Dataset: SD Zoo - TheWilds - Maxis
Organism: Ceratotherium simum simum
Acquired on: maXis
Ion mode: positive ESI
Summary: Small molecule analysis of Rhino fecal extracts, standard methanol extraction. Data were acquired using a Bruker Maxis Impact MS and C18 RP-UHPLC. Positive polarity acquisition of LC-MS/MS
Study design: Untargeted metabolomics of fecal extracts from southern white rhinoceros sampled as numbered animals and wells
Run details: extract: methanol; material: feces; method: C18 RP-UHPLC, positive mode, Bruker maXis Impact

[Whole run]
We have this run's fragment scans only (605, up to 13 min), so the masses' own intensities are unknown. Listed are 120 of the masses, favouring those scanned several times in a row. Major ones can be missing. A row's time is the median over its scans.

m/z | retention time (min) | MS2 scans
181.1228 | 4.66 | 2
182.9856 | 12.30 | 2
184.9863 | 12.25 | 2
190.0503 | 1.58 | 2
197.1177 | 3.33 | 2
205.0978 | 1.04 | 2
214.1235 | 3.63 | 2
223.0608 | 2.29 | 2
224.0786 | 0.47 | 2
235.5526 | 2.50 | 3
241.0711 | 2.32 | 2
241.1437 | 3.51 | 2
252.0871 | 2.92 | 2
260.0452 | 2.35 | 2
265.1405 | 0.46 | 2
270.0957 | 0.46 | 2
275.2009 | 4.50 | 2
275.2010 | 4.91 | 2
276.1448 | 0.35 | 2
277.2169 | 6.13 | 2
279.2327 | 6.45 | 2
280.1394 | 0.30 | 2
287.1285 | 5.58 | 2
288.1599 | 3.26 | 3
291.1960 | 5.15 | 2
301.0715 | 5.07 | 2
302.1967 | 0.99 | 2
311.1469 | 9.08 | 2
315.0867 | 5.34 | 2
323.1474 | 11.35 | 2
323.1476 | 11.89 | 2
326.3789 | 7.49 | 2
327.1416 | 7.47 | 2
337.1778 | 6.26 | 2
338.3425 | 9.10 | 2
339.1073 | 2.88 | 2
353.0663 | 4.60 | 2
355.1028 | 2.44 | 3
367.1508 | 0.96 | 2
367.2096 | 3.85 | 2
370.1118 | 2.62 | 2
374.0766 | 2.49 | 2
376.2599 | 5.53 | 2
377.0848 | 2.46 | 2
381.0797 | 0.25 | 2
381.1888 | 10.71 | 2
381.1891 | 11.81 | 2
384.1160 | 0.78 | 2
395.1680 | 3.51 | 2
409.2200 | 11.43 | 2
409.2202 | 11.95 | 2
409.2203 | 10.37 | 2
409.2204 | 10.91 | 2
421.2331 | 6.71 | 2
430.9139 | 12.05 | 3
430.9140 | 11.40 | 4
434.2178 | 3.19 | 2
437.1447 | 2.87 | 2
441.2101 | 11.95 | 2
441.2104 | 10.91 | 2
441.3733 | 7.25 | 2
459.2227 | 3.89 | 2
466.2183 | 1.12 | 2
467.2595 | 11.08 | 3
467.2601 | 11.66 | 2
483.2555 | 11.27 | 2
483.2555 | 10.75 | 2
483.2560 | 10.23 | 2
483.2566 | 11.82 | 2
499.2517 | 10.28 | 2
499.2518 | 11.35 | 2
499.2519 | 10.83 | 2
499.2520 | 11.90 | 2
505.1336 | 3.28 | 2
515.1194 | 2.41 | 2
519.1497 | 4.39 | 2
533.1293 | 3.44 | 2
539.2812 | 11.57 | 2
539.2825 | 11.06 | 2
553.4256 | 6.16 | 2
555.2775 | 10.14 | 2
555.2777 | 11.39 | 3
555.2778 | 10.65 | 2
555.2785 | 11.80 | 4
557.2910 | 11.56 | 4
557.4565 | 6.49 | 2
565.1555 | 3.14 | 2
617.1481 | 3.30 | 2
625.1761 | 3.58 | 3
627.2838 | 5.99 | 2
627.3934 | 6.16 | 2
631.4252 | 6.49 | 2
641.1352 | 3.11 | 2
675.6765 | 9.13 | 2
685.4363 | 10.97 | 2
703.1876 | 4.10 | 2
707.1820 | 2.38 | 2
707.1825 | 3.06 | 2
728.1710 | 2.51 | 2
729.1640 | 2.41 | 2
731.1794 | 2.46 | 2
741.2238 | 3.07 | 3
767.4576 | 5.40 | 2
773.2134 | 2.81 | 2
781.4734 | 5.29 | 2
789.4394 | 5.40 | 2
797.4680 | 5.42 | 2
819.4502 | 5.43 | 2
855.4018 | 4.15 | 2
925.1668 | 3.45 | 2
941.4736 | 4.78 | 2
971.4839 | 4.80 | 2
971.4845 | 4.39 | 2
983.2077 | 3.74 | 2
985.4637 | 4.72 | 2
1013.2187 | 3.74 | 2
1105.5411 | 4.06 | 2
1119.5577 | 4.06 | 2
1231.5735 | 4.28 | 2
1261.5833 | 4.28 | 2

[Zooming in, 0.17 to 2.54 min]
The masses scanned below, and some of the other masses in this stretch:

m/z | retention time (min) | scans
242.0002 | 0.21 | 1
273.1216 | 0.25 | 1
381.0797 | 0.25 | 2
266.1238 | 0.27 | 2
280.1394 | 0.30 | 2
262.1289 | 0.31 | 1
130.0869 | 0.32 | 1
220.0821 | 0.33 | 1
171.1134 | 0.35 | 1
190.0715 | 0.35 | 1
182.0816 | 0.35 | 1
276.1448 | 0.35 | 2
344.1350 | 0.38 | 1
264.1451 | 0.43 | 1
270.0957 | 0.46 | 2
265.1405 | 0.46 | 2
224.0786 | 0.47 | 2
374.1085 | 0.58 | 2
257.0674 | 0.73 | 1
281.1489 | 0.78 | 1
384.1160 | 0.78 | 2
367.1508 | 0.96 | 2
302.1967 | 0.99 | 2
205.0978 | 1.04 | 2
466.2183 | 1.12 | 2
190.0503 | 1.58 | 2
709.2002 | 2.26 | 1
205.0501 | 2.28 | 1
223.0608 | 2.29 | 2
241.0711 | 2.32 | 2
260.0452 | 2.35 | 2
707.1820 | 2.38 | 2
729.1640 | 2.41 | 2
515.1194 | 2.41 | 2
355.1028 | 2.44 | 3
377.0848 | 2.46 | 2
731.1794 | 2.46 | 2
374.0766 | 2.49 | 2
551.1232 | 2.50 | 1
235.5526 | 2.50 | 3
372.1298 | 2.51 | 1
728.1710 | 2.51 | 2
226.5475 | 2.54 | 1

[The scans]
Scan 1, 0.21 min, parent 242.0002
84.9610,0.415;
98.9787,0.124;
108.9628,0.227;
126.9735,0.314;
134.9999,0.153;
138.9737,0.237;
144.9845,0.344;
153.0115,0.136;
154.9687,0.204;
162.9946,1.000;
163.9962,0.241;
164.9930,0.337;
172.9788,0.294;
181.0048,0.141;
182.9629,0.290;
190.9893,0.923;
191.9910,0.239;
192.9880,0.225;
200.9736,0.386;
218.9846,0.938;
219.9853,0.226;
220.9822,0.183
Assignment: Reads as inorganic or metal-containing ion.

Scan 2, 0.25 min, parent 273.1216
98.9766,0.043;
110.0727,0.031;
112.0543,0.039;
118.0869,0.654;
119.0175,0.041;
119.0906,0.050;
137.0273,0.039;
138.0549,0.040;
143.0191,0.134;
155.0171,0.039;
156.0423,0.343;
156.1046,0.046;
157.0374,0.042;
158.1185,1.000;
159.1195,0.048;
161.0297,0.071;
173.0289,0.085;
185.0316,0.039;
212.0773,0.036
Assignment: By mass alone: 158.1185 C8H16NO2+, 118.0869 C5H12NO2+. Formula: undetermined. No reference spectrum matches.

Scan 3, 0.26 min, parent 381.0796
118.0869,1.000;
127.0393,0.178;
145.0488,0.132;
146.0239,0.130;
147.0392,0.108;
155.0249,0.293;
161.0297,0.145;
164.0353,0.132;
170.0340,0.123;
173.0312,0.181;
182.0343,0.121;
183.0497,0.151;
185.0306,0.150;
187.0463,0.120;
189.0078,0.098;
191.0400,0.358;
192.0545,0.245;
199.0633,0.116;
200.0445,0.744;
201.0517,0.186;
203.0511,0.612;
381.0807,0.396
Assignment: By mass alone: 118.0869 C5H12NO2+. Formula: undetermined. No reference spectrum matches.

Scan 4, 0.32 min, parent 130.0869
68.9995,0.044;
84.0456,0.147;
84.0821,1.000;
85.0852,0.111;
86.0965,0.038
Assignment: Tentatively Pipecolic acid, O=C(O)C1CCCCN1 (C6H11NO2, [M+H]+). Likely class: Carboxylic acids and derivatives.
Chance of each structure for C6H11NO2 [M+H]+: Pipecolic acid, O=C(O)C1CCCCN1 0.68; not listed 0.32
Annotated peaks: 84.0456 C4H6NO+ loss of C2H6O; 84.0821 C5H10N+ loss of CH2O2

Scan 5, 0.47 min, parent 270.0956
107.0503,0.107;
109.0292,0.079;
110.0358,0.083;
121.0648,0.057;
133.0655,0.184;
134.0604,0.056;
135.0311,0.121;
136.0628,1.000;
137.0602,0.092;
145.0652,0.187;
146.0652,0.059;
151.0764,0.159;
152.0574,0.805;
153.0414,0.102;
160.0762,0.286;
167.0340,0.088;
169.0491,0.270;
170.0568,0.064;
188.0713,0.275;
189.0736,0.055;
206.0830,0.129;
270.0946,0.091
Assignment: By mass alone: 107.0503 C7H7O+. Formula: undetermined. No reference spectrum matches.

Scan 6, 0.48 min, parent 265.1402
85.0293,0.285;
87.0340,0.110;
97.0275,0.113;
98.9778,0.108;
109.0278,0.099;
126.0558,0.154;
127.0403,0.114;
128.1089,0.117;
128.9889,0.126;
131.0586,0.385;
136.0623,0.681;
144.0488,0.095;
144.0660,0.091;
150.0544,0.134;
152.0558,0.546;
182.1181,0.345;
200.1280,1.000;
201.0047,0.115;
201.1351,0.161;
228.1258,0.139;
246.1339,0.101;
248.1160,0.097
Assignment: By mass alone: 144.0660 C6H10NO3+, 85.0293 C4H5O2+. Formula: undetermined. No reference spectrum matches.

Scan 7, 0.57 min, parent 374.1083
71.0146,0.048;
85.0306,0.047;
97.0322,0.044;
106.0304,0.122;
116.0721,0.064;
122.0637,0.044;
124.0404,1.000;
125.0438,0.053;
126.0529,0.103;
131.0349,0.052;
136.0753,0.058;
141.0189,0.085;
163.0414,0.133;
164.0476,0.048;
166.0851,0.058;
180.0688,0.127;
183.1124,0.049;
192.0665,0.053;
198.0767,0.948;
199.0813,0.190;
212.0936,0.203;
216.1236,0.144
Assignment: C15H20NO10+; most likely C15H19NO10 as [M+H]+. No structure assigned. Likely class: Organooxygen compounds.
Chance of each structure for C15H19NO10 [M+H]+: O=C(OCC(O)COC1OC(C(=O)O)C(O)C(O)C1O)c1cccnc1 (in silico) 0.16; O=C(OCC(CO)OC1OC(C(=O)O)C(O)C(O)C1O)c1cccnc1 (in silico) 0.07; not listed 0.77
Annotated peaks: 116.0721 C5H10NO2+; 124.0404 C6H6NO2+; 131.0349 C5H7O4+; 141.0189 C6H5O4+; 192.0665 C10H10NO3+ loss of C5H10O7; 198.0767 C9H12NO4+ loss of C6H8O6; 212.0936 C10H14NO4+ loss of C5H6O6

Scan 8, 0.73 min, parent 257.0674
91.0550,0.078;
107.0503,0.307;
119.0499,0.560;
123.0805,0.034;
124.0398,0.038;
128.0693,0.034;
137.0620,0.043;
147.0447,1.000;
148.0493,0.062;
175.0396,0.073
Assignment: [M+H]+ of C11H12O7, probably Piscidic Acid, O=C(O)C(O)C(O)(Cc1ccc(O)cc1)C(=O)O. Likely class: Phenylpropanoic acids.
Chance of each structure for C11H12O7 [M+H]+: Piscidic Acid, O=C(O)C(O)C(O)(Cc1ccc(O)cc1)C(=O)O 0.71; not listed 0.29
Annotated peaks: 91.0550 C7H7+ benzyl/tropylium; 107.0503 C7H7O+ hydroxybenzyl; 119.0499 C8H7O+ loss of C3H6O6; 147.0447 C9H7O2+ loss of C2H6O5; 175.0396 C10H7O3+

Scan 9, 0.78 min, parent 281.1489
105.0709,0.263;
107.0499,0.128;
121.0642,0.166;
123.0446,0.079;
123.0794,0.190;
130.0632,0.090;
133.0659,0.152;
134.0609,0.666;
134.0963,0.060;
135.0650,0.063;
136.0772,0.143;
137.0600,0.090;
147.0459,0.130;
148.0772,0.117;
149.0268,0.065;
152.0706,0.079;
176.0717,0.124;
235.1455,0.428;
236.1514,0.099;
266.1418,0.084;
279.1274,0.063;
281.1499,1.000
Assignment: Precursor loses CH2O2 to 235.1455. By mass alone: 134.0963 C9H12N+, 107.0499 C7H7O+, 105.0709 C8H9+. Formula candidates: C14H21N2O4+ 0.45. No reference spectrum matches.

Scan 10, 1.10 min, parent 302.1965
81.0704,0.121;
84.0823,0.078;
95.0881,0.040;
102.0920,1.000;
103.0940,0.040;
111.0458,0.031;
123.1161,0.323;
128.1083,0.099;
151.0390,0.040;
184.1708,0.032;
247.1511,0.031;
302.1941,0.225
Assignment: Tentatively CC1(C)CC(OC(=O)CCC(=O)O)CC(C)(C)N1CCO (C15H27NO5, [M+H]+). A better scan would help confirm this.
Chance of each structure for C15H27NO5 [M+H]+: CC1(C)CC(OC(=O)CCC(=O)O)CC(C)(C)N1CCO 0.52; CCON1C(C)(C)CC(OC(=O)CCC(=O)O)CC1(C)C 0.04; not listed 0.44
Annotated peaks: 81.0704 C6H9+; 102.0920 C5H12NO+; 128.1083 C7H14NO+ loss of C8H14O4

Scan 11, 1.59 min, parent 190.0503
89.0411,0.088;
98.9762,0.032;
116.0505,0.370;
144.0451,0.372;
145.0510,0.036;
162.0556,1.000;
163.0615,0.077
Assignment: Tentatively Kynurenic acid, O=C(O)c1cc(=O)c2ccccc2[nH]1 or a related isomer (C10H7NO3, [M+H]+). Likely class: Quinolines and derivatives.
Chance of each structure for C10H7NO3 [M+H]+: Kynurenic acid, O=C(O)c1cc(=O)c2ccccc2[nH]1 0.46; 8-hydroxy-2-quinolinecarboxylic acid, O=C(O)c1ccc2cccc(O)c2n1 0.05; not listed 0.49
Annotated peaks: 116.0505 C8H6N+ loss of C2H2O3; 144.0451 C9H6NO+ loss of CH2O2; 162.0556 C9H8NO2+ loss of CO

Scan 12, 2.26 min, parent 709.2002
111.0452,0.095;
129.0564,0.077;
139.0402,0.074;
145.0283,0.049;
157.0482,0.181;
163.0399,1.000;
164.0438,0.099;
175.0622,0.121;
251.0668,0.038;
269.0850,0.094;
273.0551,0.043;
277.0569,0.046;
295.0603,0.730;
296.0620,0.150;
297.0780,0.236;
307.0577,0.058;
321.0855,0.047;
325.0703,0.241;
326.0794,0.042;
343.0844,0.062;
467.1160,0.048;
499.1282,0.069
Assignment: By mass alone: 139.0402 C7H7O3+, 111.0452 C6H7O2+. Formula: undetermined. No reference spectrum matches.

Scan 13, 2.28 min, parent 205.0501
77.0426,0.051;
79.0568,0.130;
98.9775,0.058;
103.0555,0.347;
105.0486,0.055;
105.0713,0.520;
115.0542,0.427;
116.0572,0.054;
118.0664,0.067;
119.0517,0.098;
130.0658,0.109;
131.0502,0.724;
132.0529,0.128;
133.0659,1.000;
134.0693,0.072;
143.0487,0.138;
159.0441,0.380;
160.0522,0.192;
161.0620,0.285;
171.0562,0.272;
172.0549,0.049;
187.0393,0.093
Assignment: C11H9O4+; most likely C11H8O4 as [M+H]+. No structure assigned.
Chance of each structure for C11H8O4 [M+H]+: 3,5-dihydroxynaphthalene-1-carboxylic acid, O=C(O)c1cc(O)cc2c(O)cccc12 0.11; not listed 0.89
Annotated peaks: 103.0555 C8H7+ loss of C3H2O4; 105.0713 C8H9+ loss of C3O4; 115.0542 C9H7+ loss of C2H2O4; 131.0502 C9H7O+ loss of C2H2O3; 133.0659 C9H9O+ loss of C2O3; 159.0441 C10H7O2+ loss of CH2O2; 160.0522 C10H8O2+•; 187.0393 C11H7O3+ loss of H2O

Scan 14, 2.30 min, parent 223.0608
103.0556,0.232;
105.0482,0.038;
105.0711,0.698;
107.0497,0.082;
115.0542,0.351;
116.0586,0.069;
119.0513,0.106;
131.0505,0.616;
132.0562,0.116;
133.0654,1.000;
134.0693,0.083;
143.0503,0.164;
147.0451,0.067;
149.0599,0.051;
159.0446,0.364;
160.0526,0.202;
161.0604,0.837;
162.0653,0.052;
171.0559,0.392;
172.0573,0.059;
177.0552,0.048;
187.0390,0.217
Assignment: Ion formula C11H11O5+; adduct and structure open.
Annotated peaks: 103.0556 C8H7+ loss of C3H4O5; 105.0711 C8H9+ loss of C3H2O5; 107.0497 C7H7O+ loss of C4H4O4; 115.0542 C9H7+ loss of C2H4O5; 131.0505 C9H7O+ loss of C2H4O4; 133.0654 C9H9O+ loss of C2H2O4; 143.0503 C10H7O+ loss of CH4O4; 147.0451 C9H7O2+ loss of C2H4O3; 149.0599 C9H9O2+ loss of C2H2O3; 159.0446 C10H7O2+ loss of CH2O2 + H2O; 160.0526 C10H8O2+•; 161.0604 C10H9O2+ loss of CH2O3; 177.0552 C10H9O3+ loss of CH2O2; 187.0390 C11H7O3+ loss of 2 H2O

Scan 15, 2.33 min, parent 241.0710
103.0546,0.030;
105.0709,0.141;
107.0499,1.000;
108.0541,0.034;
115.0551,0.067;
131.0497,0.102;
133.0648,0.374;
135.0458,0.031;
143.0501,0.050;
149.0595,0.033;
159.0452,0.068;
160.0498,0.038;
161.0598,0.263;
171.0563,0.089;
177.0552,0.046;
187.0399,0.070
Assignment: Tentatively Eucomic acid, O=C(O)CC(O)(Cc1ccc(O)cc1)C(=O)O (C11H12O6, [M+H]+). Likely class: Phenylpropanoic acids.
Chance of each structure for C11H12O6 [M+H]+: Eucomic acid, O=C(O)CC(O)(Cc1ccc(O)cc1)C(=O)O 0.61; 2-hydroxy-2-[2-(4-hydroxyphenyl)ethyl]propanedioic acid, O=C(O)C(O)(CCc1ccc(O)cc1)C(=O)O 0.04; O=C(O)C(Cc1ccc(O)c(CO)c1)C(=O)O 0.03; not listed 0.32
Annotated peaks: 105.0709 C8H9+ loss of C3H4O6; 107.0499 C7H7O+ loss of C4H6O5; 115.0551 C9H7+ loss of C2H6O6; 131.0497 C9H7O+ loss of C2H6O5; 133.0648 C9H9O+ loss of C2H4O5; 143.0501 C10H7O+; 159.0452 C10H7O2+; 161.0598 C10H9O2+ loss of CH4O4; 177.0552 C10H9O3+ loss of CH2O2 + H2O; 187.0399 C11H7O3+ loss of 3 H2O

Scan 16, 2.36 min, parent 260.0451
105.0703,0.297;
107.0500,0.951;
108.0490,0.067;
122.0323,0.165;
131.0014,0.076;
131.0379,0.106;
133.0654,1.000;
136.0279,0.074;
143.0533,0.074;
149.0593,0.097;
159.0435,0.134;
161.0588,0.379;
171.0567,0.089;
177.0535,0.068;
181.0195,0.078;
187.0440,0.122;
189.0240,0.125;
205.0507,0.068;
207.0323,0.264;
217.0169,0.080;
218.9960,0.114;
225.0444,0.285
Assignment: By mass alone: 107.0500 C7H7O+. Formula: undetermined. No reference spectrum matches.

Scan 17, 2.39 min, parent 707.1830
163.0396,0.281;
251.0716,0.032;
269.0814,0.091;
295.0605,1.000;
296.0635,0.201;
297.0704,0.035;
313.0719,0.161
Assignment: Best ion formula, uncertain: C32H35O18+. Likely class: Aryltetralin lignans.
Annotated peaks: 163.0396 C9H7O3+; 269.0814 C16H13O4+; 295.0605 C17H11O5+; 313.0719 C17H13O6+

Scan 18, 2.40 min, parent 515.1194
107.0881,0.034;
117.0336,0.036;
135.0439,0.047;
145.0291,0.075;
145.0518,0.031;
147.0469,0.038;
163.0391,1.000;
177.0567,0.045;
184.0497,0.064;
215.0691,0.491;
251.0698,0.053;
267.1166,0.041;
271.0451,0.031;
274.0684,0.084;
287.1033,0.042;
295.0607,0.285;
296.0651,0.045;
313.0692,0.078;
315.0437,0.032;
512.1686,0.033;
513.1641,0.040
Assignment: Ion formula C25H23O12+; adduct and structure open.
Annotated peaks: 135.0439 C8H7O2+; 145.0291 C9H5O2+; 163.0391 C9H7O3+; 295.0607 C17H11O5+

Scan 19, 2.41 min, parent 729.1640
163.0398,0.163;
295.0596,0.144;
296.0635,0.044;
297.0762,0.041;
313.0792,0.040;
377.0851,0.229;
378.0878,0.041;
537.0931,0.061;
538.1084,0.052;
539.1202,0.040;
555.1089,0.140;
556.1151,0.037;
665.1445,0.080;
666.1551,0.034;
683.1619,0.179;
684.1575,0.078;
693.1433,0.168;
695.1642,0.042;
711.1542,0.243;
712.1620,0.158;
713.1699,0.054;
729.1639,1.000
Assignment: C32H34NaO18+; most likely C32H34O18 as [M+Na]+. No structure assigned. This ion alone may not settle the call.
Annotated peaks: 163.0398 C9H7O3+; 295.0596 C15H12NaO5+; 313.0792 C10H17O11+; 377.0851 C16H18NaO9+; 537.0931 C23H21O15+ loss of C9H13NaO3; 538.1084 C25H23NaO12+•; 683.1619 C31H32NaO16+ loss of CH2O2; 711.1542 C32H32NaO17+ loss of H2O; 712.1620 C32H33NaO17+•; 729.1639 C32H34NaO18+ precursor

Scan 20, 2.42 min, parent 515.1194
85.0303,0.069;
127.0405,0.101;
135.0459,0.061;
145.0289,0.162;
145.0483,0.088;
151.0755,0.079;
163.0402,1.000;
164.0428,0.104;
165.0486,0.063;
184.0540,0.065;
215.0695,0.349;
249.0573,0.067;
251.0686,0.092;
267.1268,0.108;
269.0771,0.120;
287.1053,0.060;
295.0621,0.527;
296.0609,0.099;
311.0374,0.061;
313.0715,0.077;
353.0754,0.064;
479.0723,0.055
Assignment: Ion formula C25H23O12+; adduct and structure open.
Annotated peaks: 127.0405 C6H7O3+; 145.0289 C9H5O2+; 151.0755 C9H11O2+; 163.0402 C9H7O3+; 249.0573 C16H9O3+; 295.0621 C17H11O5+; 313.0715 C17H13O6+

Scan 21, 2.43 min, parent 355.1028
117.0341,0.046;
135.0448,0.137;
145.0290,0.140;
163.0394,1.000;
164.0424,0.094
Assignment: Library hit: Chlorogenic Acid; C16H18O9; [M+H]+; O=C(C=Cc1ccc(O)c(O)c1)OC1CC(O)(C(=O)O)CC(O)C1O. Ambiguous: Cryptochlorogenic acid (O=C(C=Cc1ccc(O)c(O)c1)OC1C(O)CC(O)(C(=O)O)CC1O) fits too. (Organic oxygen compounds / Organooxygen compounds).
Annotated peaks: 117.0341 C8H5O+; 135.0448 C8H7O2+; 145.0290 C9H5O2+; 163.0394 C9H7O3+ loss of C7H12O6

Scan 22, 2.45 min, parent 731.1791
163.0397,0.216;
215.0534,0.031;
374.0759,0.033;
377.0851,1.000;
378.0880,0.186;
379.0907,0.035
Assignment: Comes out with scan 21, and the two masses fit one molecule, C16H18O9, as [M+H]+ there and [2M+Na]+ here. The ion is then C32H36NaO18+.
Annotated peaks: 163.0397 C9H7O3+; 377.0851 C16H18NaO9+

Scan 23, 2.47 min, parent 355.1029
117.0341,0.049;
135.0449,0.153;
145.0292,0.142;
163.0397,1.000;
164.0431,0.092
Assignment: Level 2: Chlorogenic Acid | C16H18O9 | [M+H]+ | C1C(O)C(O)C(OC(=O)C=Cc2ccc(O)c(O)c2)CC1(O)C(=O)O The spectrum does not separate it from Cryptochlorogenic acid (O=C(C=Cc1ccc(O)c(O)c1)OC1C(O)CC(O)(C(=O)O)CC1O). (Organooxygen compounds).
Annotated peaks: 117.0341 C8H5O+; 135.0449 C8H7O2+; 145.0292 C9H5O2+; 163.0397 C9H7O3+ loss of C7H12O6

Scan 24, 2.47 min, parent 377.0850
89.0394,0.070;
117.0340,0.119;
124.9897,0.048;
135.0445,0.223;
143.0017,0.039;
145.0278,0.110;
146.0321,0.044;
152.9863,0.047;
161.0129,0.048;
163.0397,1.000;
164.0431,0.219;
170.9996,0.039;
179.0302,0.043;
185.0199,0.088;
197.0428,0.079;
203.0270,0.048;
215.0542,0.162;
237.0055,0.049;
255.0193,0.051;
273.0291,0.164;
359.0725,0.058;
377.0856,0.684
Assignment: Elutes with scan 21, and the two masses fit one molecule, C16H18O9, as [M+H]+ there and [M+Na]+ here. Tentatively Chlorogenic Acid, O=C(C=Cc1ccc(O)c(O)c1)OC1CC(O)(C(=O)O)CC(O)C1O (C16H18O9, [M+Na]+).
Chance of each structure for C16H18O9 [M+Na]+: Chlorogenic Acid, O=C(C=Cc1ccc(O)c(O)c1)OC1CC(O)(C(=O)O)CC(O)C1O 0.54; Cryptochlorogenic acid, O=C(C=Cc1ccc(O)c(O)c1)OC1C(O)CC(O)(C(=O)O)CC1O 0.13; 1-Caffeoylquinic acid, O=C(C=Cc1ccc(O)c(O)c1)OC1(C(=O)O)CC(O)C(O)C(O)C1 0.05; not listed 0.28
Annotated peaks: 89.0394 C7H5+; 117.0340 C8H5O+; 135.0445 C8H7O2+; 145.0278 C7H6NaO2+; 163.0397 C9H7O3+; 197.0428 C7H10NaO5+ loss of C9H8O4; 215.0542 C7H12NaO6+ loss of C9H6O3; 377.0856 C16H18NaO9+ precursor

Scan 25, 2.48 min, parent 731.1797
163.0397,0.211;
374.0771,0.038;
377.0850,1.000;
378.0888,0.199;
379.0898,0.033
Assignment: Elutes with scan 21, and together they fit one molecule, C16H18O9, as [M+H]+ there and [2M+Na]+ here. That would make the ion C32H36NaO18+.
Annotated peaks: 163.0397 C9H7O3+; 377.0850 C16H18NaO9+

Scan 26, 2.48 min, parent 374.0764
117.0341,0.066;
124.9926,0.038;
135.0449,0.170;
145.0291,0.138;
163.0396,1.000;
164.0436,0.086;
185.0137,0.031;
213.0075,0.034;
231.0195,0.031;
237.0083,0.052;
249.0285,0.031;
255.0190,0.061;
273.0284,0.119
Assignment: Formula: undetermined. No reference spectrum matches.

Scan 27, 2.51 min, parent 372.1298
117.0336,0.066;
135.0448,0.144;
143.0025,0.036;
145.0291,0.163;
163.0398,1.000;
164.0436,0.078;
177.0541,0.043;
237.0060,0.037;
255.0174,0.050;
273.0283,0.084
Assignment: Elutes with scan 21, and the two masses fit one molecule, C16H18O9, as [M+H]+ there and [M+NH4]+ here. The ion is then C16H22NO9+.
Chance of each structure for C16H18O9 [M+NH4]+: Chlorogenic Acid, O=C(C=Cc1ccc(O)c(O)c1)OC1CC(O)(C(=O)O)CC(O)C1O 0.10; not listed 0.90
Annotated peaks: 117.0336 C8H5O+; 135.0448 C8H7O2+; 145.0291 C9H5O2+; 163.0398 C9H7O3+

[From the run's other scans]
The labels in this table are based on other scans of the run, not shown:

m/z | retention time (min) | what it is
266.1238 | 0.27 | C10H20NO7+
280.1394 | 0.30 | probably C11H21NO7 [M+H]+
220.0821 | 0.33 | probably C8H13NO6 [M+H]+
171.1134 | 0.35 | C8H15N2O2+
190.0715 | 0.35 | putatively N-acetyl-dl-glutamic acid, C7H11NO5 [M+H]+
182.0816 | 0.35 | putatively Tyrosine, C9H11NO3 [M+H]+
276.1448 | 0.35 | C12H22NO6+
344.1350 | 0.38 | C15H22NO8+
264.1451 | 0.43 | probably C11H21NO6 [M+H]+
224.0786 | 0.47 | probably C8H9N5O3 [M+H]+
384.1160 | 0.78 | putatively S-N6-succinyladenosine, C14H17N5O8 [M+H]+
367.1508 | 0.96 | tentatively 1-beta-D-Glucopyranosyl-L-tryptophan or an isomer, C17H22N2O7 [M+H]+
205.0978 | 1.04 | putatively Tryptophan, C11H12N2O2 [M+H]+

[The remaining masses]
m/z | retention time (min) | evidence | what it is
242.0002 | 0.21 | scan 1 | probably an inorganic or metal-containing ion
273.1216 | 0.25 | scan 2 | not assigned
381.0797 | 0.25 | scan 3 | not assigned
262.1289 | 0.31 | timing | probably [M+H-H2O]+ of the molecule that gives 280.1394 (C11H21NO7)
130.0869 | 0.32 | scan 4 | tentatively Pipecolic acid, C6H11NO2 [M+H]+
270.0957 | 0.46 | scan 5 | not assigned
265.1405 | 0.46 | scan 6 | not assigned
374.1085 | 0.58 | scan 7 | probably C15H19NO10 [M+H]+
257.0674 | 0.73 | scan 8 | likely Piscidic Acid, C11H12O7 [M+H]+
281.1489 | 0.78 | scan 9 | not assigned
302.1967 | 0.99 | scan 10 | tentatively CC1(C)CC(OC(=O)CCC(=O)O)CC(C)(C)N1CCO, C15H27NO5 [M+H]+, usually a lab contaminant
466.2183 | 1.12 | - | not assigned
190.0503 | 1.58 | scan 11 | tentatively Kynurenic acid or an isomer, C10H7NO3 [M+H]+
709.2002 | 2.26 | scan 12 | not assigned
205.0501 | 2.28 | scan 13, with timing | probably [M+H-2H2O]+ of the molecule that gives 241.0711 (tentatively Eucomic acid)
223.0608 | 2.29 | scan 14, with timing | probably [M+H-H2O]+ of the molecule that gives 241.0711 (tentatively Eucomic acid)
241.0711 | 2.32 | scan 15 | tentatively Eucomic acid, C11H12O6 [M+H]+
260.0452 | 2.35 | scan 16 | not assigned
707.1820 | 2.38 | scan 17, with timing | probably [M+H]+ of the molecule that gives 729.1640 (C32H34O18)
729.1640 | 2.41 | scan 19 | probably C32H34O18 [M+Na]+
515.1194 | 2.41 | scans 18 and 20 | C25H23O12+
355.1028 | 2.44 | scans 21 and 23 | putatively Chlorogenic Acid or an isomer, C16H18O9 [M+H]+
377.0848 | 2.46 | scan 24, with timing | probably [M+Na]+ of the molecule that gives 355.1028 (putatively Chlorogenic Acid or an isomer)
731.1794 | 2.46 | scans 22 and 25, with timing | probably [2M+Na]+ of the molecule that gives 355.1028 (putatively Chlorogenic Acid or an isomer)
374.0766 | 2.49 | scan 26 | not assigned
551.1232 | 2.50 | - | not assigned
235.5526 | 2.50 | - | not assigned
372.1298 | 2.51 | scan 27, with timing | probably [M+NH4]+ of the molecule that gives 355.1028 (putatively Chlorogenic Acid or an isomer)
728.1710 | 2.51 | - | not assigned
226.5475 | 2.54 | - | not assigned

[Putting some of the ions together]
- At 0.30 min, 2 masses probably come from one molecule, C11H21NO7: 280.1394 [M+H]+ and 262.1289 [M+H-H2O]+.
- At 2.32 min, 3 masses probably come from one molecule, tentatively Eucomic acid (C11H12O6): 241.0711 [M+H]+, 223.0608 [M+H-H2O]+ and 205.0501 [M+H-2H2O]+.
- At 2.41 min, 2 masses probably come from one molecule, C32H34O18: 729.1640 [M+Na]+ and 707.1820 [M+H]+.
- At 2.44 min, 4 masses probably come from one molecule, putatively Chlorogenic Acid or an isomer (C16H18O9): 355.1028 [M+H]+, 377.0848 [M+Na]+, 372.1298 [M+NH4]+ and 731.1794 [2M+Na]+.